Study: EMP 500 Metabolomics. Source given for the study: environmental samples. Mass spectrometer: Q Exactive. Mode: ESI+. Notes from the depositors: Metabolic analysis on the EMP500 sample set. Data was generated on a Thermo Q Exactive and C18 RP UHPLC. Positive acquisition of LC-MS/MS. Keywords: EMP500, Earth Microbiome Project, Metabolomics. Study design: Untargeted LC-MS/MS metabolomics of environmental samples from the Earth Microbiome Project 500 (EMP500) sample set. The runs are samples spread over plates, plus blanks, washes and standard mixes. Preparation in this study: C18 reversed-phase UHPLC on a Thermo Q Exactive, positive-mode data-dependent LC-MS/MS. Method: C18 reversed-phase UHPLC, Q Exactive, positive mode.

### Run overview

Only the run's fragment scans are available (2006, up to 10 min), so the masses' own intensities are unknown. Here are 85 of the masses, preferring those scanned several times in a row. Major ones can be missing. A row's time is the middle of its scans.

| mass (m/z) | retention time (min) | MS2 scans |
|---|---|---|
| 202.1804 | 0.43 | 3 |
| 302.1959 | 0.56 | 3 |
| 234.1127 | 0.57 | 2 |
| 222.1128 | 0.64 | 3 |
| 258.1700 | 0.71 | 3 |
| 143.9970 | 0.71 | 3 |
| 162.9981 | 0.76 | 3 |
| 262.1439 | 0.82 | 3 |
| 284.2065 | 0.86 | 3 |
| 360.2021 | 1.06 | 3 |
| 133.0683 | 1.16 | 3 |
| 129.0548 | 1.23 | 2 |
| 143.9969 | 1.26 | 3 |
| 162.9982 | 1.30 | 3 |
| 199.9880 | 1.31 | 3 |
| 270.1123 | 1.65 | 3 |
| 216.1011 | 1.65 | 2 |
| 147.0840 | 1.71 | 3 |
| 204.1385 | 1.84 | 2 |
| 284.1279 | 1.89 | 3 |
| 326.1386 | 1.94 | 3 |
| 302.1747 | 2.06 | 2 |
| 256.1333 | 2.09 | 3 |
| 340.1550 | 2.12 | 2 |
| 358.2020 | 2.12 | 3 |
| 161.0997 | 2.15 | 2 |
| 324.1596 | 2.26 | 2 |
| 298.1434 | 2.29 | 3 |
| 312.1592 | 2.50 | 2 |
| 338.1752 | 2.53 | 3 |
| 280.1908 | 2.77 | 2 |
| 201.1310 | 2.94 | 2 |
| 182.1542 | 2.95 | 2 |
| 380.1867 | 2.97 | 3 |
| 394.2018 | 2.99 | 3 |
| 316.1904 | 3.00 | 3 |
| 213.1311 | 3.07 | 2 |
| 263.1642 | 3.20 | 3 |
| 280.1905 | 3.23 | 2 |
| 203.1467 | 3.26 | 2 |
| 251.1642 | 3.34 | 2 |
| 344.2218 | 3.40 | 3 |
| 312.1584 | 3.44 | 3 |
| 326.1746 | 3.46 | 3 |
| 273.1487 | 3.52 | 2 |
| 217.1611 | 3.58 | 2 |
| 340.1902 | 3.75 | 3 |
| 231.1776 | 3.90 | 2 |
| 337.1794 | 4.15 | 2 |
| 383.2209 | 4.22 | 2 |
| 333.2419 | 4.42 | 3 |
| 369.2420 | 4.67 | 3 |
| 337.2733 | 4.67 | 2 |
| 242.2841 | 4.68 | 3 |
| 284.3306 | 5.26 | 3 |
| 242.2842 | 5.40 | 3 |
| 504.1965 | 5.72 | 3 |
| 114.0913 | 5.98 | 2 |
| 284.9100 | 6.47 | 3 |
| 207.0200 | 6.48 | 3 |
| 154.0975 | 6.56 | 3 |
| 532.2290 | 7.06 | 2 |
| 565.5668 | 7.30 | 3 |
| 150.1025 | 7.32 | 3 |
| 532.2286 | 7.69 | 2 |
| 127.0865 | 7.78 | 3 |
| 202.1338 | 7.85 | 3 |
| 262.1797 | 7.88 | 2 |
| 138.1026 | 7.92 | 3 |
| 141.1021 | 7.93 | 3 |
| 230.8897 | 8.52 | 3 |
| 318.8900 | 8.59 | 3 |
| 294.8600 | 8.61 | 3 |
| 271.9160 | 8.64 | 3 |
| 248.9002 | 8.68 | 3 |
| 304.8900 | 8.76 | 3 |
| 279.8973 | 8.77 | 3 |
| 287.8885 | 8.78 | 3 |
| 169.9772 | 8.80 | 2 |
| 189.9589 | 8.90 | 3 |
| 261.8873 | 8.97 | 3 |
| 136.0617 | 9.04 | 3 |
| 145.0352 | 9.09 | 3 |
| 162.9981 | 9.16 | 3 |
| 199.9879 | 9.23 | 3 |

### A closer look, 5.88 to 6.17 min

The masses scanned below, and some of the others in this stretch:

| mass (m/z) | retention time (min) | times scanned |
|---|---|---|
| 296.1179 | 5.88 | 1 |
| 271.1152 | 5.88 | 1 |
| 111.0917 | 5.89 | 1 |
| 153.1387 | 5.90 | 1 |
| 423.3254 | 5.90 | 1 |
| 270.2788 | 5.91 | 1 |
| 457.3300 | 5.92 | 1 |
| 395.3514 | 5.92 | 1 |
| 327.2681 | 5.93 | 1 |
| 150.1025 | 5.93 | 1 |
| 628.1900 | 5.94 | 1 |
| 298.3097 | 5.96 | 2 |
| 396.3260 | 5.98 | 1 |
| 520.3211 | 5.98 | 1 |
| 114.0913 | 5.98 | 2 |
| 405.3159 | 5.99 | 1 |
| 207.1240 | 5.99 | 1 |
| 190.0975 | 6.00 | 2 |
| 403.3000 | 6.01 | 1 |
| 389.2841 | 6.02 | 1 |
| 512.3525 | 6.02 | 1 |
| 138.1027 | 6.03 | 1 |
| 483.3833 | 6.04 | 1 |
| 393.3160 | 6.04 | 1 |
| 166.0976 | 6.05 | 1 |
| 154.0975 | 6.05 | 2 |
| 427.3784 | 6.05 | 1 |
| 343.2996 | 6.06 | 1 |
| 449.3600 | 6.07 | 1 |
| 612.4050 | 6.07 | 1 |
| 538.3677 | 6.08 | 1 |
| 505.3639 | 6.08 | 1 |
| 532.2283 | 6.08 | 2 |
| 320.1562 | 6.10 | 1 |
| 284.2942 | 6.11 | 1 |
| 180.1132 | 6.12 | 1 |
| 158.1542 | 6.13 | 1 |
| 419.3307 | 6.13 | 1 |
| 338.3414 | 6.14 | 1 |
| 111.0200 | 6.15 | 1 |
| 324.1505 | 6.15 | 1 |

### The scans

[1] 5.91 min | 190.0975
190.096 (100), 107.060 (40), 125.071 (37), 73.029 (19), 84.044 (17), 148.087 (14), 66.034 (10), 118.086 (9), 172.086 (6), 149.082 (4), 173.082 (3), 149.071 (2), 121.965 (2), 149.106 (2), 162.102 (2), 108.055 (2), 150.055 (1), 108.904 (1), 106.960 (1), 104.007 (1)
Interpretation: Ion C10H12N3O+, likely [M+H]+ of C10H11N3O; structure open. Estimated probability 0.71.
Chance of each structure for C10H11N3O [M+H]+:
Cc1cc(C)n2c(=O)cc(C)nc2n1 (in silico), p=12%
other, p=88%
Peak formulas, by exact mass:
m/z 66.034 C4H4N+
m/z 84.044 C4H6NO+
m/z 107.060 C6H7N2+ (loss of C4H5NO)
m/z 108.055 C5H6N3+ (loss of C5H6O)
m/z 125.071 C6H9N2O+ (loss of C4H3N)
m/z 148.087 C8H10N3+ (loss of C2H2O)
m/z 149.071 C8H9N2O+ (loss of C2H3N)
m/z 162.102 C9H12N3+ (loss of CO)
m/z 190.096 C10H12N3O+ precursor

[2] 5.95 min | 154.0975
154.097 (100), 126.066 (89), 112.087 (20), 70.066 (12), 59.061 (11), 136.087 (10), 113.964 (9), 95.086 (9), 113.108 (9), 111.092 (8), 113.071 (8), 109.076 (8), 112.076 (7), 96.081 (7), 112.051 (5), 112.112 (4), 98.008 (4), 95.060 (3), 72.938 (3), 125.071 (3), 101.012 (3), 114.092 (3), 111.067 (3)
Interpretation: Ion C7H12N3O+, likely [M+H]+ of C7H11N3O; structure open. Estimated probability 0.86.
Chance of each structure for C7H11N3O [M+H]+:
N-Acetylhistamine, CC(=O)NCCc1c[nH]cn1, p=23%
other, p=77%
Peak formulas, by exact mass:
m/z 59.061 C2H7N2+ (loss of C5H5NO)
m/z 70.066 C4H8N+ (loss of C3H4N2O)
m/z 96.081 C6H10N+ (loss of CH2N2O)
m/z 109.076 C6H9N2+ (loss of CH3NO)
m/z 111.092 C6H11N2+ (loss of HNCO)
m/z 112.051 C4H6N3O+ (loss of C3H6)
m/z 112.076 C6H10NO+ (loss of CH2N2)
m/z 112.087 C5H10N3+ (loss of C2H2O)
m/z 113.071 C5H9N2O+ (loss of C2H3N)
m/z 126.066 C5H8N3O+ (loss of C2H4)
m/z 136.087 C7H10N3+ (loss of H2O)
m/z 154.097 C7H12N3O+ precursor

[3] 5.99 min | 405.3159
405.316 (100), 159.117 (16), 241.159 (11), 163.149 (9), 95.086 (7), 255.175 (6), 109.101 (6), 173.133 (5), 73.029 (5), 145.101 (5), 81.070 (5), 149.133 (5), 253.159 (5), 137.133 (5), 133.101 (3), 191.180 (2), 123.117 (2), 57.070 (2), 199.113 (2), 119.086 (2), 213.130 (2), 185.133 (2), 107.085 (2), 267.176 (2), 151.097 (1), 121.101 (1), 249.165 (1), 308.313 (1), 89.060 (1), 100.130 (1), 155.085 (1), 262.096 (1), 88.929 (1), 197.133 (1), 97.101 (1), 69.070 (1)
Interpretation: Formula candidates: C29H41O+, score 0.75. Under C29H41O+: assigned product ions: 267.176 C19H23O+, 255.175 C18H23O+, 253.159 C18H21O+, 249.165 C19H21+, 241.159 C17H21O+, 199.113 C14H15O+, 197.133 C15H17+, 191.180 C14H23+, 185.133 C14H17+, 173.133 C13H17+, 163.149 C12H19+, 159.117 C12H15+, 155.085 C12H11+, 149.133 C11H17+, 145.101 C11H13+, 137.133 C10H17+, 133.101 C10H13+, 123.117 C9H15+, 121.101 C9H13+, 119.086 C9H11+, 109.101 C8H13+, 107.085 C8H11+, 97.101 C7H13+, 95.086 C7H11+, 81.070 C6H9+, 69.070 C5H9+, 57.070 C4H9+. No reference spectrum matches.

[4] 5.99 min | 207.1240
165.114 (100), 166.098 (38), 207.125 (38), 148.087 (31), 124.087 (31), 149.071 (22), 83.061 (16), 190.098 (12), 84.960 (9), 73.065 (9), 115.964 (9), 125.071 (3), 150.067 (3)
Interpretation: Composition C10H15N4O+; not identified further. Estimated probability 0.95.
Peak formulas, by exact mass:
m/z 73.065 C4H9O+
m/z 83.061 C4H7N2+
m/z 124.087 C6H10N3+ (loss of C4H5NO)
m/z 148.087 C8H10N3+ (loss of C2H5NO)
m/z 149.071 C8H9N2O+ (loss of C2H6N2)
m/z 165.114 C8H13N4+ (loss of C2H2O)
m/z 166.098 C8H12N3O+ (loss of C2H3N)
m/z 190.098 C10H12N3O+ (loss of NH3)
m/z 207.125 C10H15N4O+ precursor

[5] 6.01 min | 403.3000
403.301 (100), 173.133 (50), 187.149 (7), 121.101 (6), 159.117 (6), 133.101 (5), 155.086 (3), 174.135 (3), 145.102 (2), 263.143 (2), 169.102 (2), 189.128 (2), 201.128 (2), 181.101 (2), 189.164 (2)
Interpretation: Ion formula probably C29H39O+. Estimated probability 0.81.
Peak formulas, by exact mass:
m/z 121.101 C9H13+
m/z 133.101 C10H13+
m/z 145.102 C11H13+
m/z 155.086 C12H11+
m/z 159.117 C12H15+
m/z 173.133 C13H17+
m/z 187.149 C14H19+
m/z 263.143 C19H19O+
m/z 403.301 C29H39O+ precursor

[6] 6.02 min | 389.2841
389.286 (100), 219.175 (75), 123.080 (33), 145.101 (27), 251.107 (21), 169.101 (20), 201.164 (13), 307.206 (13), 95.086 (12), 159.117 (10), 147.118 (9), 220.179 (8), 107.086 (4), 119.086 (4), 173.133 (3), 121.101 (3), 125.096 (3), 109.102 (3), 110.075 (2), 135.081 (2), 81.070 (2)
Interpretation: Ion formula probably C28H37O+. Estimated probability 0.69.
Peak formulas, by exact mass:
m/z 95.086 C7H11+
m/z 107.086 C8H11+
m/z 119.086 C9H11+
m/z 121.101 C9H13+
m/z 123.080 C8H11O+
m/z 145.101 C11H13+
m/z 147.118 C11H15+
m/z 159.117 C12H15+
m/z 169.101 C13H13+
m/z 173.133 C13H17+
m/z 201.164 C15H21+
m/z 219.175 C15H23O+
m/z 307.206 C22H27O+ (loss of C6H10)
m/z 389.286 C28H37O+ precursor

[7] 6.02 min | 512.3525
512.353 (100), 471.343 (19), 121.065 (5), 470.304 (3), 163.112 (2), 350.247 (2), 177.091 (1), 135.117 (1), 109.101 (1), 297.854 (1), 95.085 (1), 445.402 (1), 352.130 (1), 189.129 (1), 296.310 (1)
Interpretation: Losses from the precursor: C3H6 to 470.304. By mass alone: 163.112 C11H15O+, 135.117 C10H15+, 121.065 C8H9O+, 109.101 C8H13+, 95.085 C7H11+. No confident formula. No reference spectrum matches.

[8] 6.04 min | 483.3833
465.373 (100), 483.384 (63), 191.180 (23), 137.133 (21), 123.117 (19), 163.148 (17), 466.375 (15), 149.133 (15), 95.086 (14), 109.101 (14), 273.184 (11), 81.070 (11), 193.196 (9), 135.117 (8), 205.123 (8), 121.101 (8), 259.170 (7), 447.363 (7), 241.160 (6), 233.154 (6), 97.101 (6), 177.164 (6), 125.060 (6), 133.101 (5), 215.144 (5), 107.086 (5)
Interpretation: Ion C32H51O3+, likely [M+H]+ of C32H50O3; structure open. Estimated probability 0.93.
Chance of each structure for C32H50O3 [M+H]+:
C=C(C)C1CCC2(C=CC(=O)O)CCC3(C)C(CCC4C5(C)CCC(O)C(C)(C)C5CCC43C)C12, p=10%
CCC(=O)C12CCC3(C)C(CCC4C5(C)CCC(O)C(C)(C)C5CCC43C)C1=C(C(C)C)C(=O)C2, p=4%
other, p=86%
Peak formulas, by exact mass:
m/z 81.070 C6H9+
m/z 95.086 C7H11+
m/z 97.101 C7H13+
m/z 107.086 C8H11+
m/z 109.101 C8H13+
m/z 121.101 C9H13+
m/z 123.117 C9H15+
m/z 125.060 C7H9O2+
m/z 133.101 C10H13+
m/z 135.117 C10H15+
m/z 137.133 C10H17+
m/z 149.133 C11H17+
m/z 163.148 C12H19+
m/z 177.164 C13H21+
m/z 191.180 C14H23+
m/z 193.196 C14H25+
m/z 205.123 C13H17O2+
m/z 215.144 C15H19O+
m/z 233.154 C15H21O2+
m/z 241.160 C17H21O+
m/z 259.170 C17H23O2+
m/z 273.184 C18H25O2+
m/z 447.363 C32H47O+ (loss of 2 H2O)
m/z 465.373 C32H49O2+ (loss of H2O)
m/z 483.384 C32H51O3+ precursor

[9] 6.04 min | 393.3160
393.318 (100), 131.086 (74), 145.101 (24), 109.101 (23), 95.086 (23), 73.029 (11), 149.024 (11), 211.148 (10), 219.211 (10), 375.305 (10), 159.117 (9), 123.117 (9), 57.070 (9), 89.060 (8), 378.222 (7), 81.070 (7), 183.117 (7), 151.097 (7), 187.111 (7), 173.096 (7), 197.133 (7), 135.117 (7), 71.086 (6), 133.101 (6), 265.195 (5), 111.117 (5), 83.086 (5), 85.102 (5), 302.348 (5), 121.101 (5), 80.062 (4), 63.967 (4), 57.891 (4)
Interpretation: Ion formula probably C28H41O+. Estimated probability 0.61.
Chance of each structure for C28H40O [M+H]+:
CC(C)C(C)C=CC(C)C1CCC2C3C=CC4=CC(=O)CCC4(C)C3=CCC12C, p=15%
C=C1C(=CC=C2CCCC3(C)C2CCC3C(C)C=CC=CC=O)CC(C)CC1C, p=6%
other, p=79%
Peak formulas, by exact mass:
m/z 57.070 C4H9+
m/z 71.086 C5H11+
m/z 81.070 C6H9+
m/z 83.086 C6H11+
m/z 85.102 C6H13+
m/z 95.086 C7H11+
m/z 109.101 C8H13+
m/z 111.117 C8H15+
m/z 121.101 C9H13+
m/z 123.117 C9H15+
m/z 131.086 C10H11+
m/z 133.101 C10H13+
m/z 135.117 C10H15+
m/z 145.101 C11H13+
m/z 159.117 C12H15+
m/z 173.096 C12H13O+
m/z 183.117 C14H15+
m/z 187.111 C13H15O+
m/z 197.133 C15H17+
m/z 211.148 C16H19+
m/z 219.211 C16H27+
m/z 265.195 C20H25+
m/z 375.305 C28H39+ (loss of H2O)
m/z 393.318 C28H41O+ precursor

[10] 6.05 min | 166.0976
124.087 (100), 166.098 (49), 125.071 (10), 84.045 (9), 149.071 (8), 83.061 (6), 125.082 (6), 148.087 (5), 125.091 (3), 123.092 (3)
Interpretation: Composition C8H12N3O+; not identified further. Estimated probability 0.99.
Peak formulas, by exact mass:
m/z 83.061 C4H7N2+ (loss of C4H5NO)
m/z 84.045 C4H6NO+ (loss of C4H6N2)
m/z 124.087 C6H10N3+ (loss of C2H2O)
m/z 125.071 C6H9N2O+ (loss of C2H3N)
m/z 148.087 C8H10N3+ (loss of H2O)
m/z 149.071 C8H9N2O+ (loss of NH3)
m/z 166.098 C8H12N3O+ precursor

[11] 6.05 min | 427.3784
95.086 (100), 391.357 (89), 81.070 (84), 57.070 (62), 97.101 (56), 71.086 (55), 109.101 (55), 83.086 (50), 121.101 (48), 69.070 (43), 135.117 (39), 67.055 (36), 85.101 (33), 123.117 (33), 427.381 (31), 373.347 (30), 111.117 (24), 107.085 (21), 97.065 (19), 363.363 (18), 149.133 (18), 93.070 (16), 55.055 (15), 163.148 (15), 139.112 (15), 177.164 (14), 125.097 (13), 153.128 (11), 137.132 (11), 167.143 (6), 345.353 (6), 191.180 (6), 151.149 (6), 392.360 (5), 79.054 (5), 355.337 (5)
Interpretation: Ion C26H51O4+, likely [M+H]+ of C26H50O4; structure open. Estimated probability 0.96.
Chance of each structure for C26H50O4 [M+H]+:
Hexacosanedioate, O=C(O)CCCCCCCCCCCCCCCCCCCCCCCCC(=O)O, p=46%
other, p=54%
Peak formulas, by exact mass:
m/z 55.055 C4H7+
m/z 57.070 C4H9+
m/z 67.055 C5H7+
m/z 69.070 C5H9+
m/z 71.086 C5H11+
m/z 79.054 C6H7+
m/z 81.070 C6H9+
m/z 83.086 C6H11+
m/z 85.101 C6H13+
m/z 93.070 C7H9+
m/z 95.086 C7H11+
m/z 97.065 C6H9O+
m/z 97.101 C7H13+
m/z 107.085 C8H11+
m/z 109.101 C8H13+
m/z 111.117 C8H15+
m/z 121.101 C9H13+
m/z 123.117 C9H15+
m/z 125.097 C8H13O+
m/z 135.117 C10H15+
m/z 137.132 C10H17+
m/z 139.112 C9H15O+
m/z 149.133 C11H17+
m/z 151.149 C11H19+
m/z 153.128 C10H17O+
m/z 163.148 C12H19+
m/z 167.143 C11H19O+
m/z 177.164 C13H21+
m/z 191.180 C14H23+
m/z 345.353 C25H45+
m/z 355.337 C26H43+
m/z 363.363 C25H47O+ (loss of CH2O2 + H2O)
m/z 373.347 C26H45O+ (loss of 3 H2O)
m/z 391.357 C26H47O2+ (loss of 2 H2O)
m/z 427.381 C26H51O4+ precursor

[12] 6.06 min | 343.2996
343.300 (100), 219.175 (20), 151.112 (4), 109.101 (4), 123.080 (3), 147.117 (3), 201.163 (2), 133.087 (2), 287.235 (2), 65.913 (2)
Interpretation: Formula candidates: C24H39O+, score 0.86. Under C24H39O+: assigned ions: 219.175 C15H23O+, 201.163 C15H21+, 151.112 C10H15O+, 147.117 C11H15+, 123.080 C8H11O+, 109.101 C8H13+. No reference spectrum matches.

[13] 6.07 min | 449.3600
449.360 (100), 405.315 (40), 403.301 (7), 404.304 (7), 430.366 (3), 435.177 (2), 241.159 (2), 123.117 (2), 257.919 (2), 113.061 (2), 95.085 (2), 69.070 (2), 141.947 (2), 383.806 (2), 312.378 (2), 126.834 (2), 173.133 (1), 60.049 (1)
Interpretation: Comes out with scan 11, and together they fit one molecule, C26H50O4, as [M+H]+ there and [M+Na]+ here. Without that clue: Ion formula probably C28H49O4+. A better scan would help confirm this.

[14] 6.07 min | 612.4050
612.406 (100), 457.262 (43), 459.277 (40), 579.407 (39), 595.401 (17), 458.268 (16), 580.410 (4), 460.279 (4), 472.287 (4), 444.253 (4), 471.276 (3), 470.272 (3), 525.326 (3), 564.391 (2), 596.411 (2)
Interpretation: Formula candidates: C40H54NO4+, score 0.36. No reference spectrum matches.

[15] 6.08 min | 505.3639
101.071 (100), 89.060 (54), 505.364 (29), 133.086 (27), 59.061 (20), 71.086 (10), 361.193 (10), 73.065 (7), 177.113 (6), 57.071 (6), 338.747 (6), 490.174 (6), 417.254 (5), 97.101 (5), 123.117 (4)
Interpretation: Elutes with scan 8, and the two masses fit one molecule, C32H50O3, as [M+H]+ there and [M+Na]+ here. The ion is then C32H50NaO3+.

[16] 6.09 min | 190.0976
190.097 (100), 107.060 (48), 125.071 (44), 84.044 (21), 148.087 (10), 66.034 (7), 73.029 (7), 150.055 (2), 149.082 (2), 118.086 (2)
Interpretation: Ion C10H12N3O+, likely [M+H]+ of C10H11N3O; structure open. Estimated probability 0.89.
Chance of each structure for C10H11N3O [M+H]+:
Cc1cc(C)n2c(=O)cc(C)nc2n1 (in silico), p=20%
other, p=80%
Peak formulas, by exact mass:
m/z 66.034 C4H4N+
m/z 84.044 C4H6NO+
m/z 107.060 C6H7N2+ (loss of C4H5NO)
m/z 125.071 C6H9N2O+ (loss of C4H3N)
m/z 148.087 C8H10N3+ (loss of C2H2O)
m/z 190.097 C10H12N3O+ precursor

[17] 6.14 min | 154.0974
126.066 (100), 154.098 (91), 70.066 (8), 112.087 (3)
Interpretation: Composition C7H12N3O+; not identified further. Estimated probability 1.00.
Peak formulas, by exact mass:
m/z 70.066 C4H8N+ (loss of C3H4N2O)
m/z 126.066 C5H8N3O+ (loss of C2H4)
m/z 154.098 C7H12N3O+ precursor

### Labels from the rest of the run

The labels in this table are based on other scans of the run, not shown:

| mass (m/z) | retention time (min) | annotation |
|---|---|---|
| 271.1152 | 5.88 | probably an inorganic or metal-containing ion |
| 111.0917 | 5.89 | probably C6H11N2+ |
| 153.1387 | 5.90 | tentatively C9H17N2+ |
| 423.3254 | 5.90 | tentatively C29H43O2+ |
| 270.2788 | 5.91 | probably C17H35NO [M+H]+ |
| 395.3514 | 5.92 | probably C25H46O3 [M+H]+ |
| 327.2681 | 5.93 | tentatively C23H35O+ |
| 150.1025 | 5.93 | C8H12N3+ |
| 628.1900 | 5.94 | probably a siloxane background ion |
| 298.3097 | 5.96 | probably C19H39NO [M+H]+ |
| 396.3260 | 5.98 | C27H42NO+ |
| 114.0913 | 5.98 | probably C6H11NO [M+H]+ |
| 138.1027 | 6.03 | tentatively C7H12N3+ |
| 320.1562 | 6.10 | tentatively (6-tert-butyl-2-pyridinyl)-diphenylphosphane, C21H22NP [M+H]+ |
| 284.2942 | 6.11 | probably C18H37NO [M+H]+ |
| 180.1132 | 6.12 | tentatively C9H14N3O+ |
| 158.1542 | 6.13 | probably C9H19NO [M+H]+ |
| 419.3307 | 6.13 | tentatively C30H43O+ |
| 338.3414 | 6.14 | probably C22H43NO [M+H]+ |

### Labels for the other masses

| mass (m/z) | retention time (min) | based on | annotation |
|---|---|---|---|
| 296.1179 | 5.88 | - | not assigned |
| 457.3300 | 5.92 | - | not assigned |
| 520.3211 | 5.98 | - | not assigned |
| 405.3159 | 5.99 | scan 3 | not assigned |
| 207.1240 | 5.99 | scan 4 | C10H15N4O+ |
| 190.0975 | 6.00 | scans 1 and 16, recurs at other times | probably C10H11N3O [M+H]+ (perhaps background, or a peak's tail) |
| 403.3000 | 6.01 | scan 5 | tentatively C29H39O+ |
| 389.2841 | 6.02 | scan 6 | tentatively C28H37O+ |
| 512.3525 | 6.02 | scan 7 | not assigned |
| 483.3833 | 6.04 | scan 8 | probably C32H50O3 [M+H]+ |
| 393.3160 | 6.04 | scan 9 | tentatively C28H41O+ |
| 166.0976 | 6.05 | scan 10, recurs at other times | C8H12N3O+ (perhaps background, or a peak's tail) |
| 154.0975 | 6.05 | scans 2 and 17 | probably C7H11N3O [M+H]+ |
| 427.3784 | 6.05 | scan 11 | probably C26H50O4 [M+H]+ |
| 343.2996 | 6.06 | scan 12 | not assigned |
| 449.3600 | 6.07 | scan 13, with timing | tentatively C28H49O4+, though it may just be [M+Na]+ of the molecule that gives 427.3784 (C26H50O4) |
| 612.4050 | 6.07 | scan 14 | not assigned |
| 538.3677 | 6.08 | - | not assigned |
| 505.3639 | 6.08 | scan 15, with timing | probably [M+Na]+ of the molecule that gives 483.3833 (C32H50O3) |
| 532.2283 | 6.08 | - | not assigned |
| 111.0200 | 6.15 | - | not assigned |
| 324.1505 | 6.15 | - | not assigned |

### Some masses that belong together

- At 6.04 min, 2 masses probably come from one molecule, C32H50O3: 483.3833 [M+H]+ and 505.3639 [M+Na]+.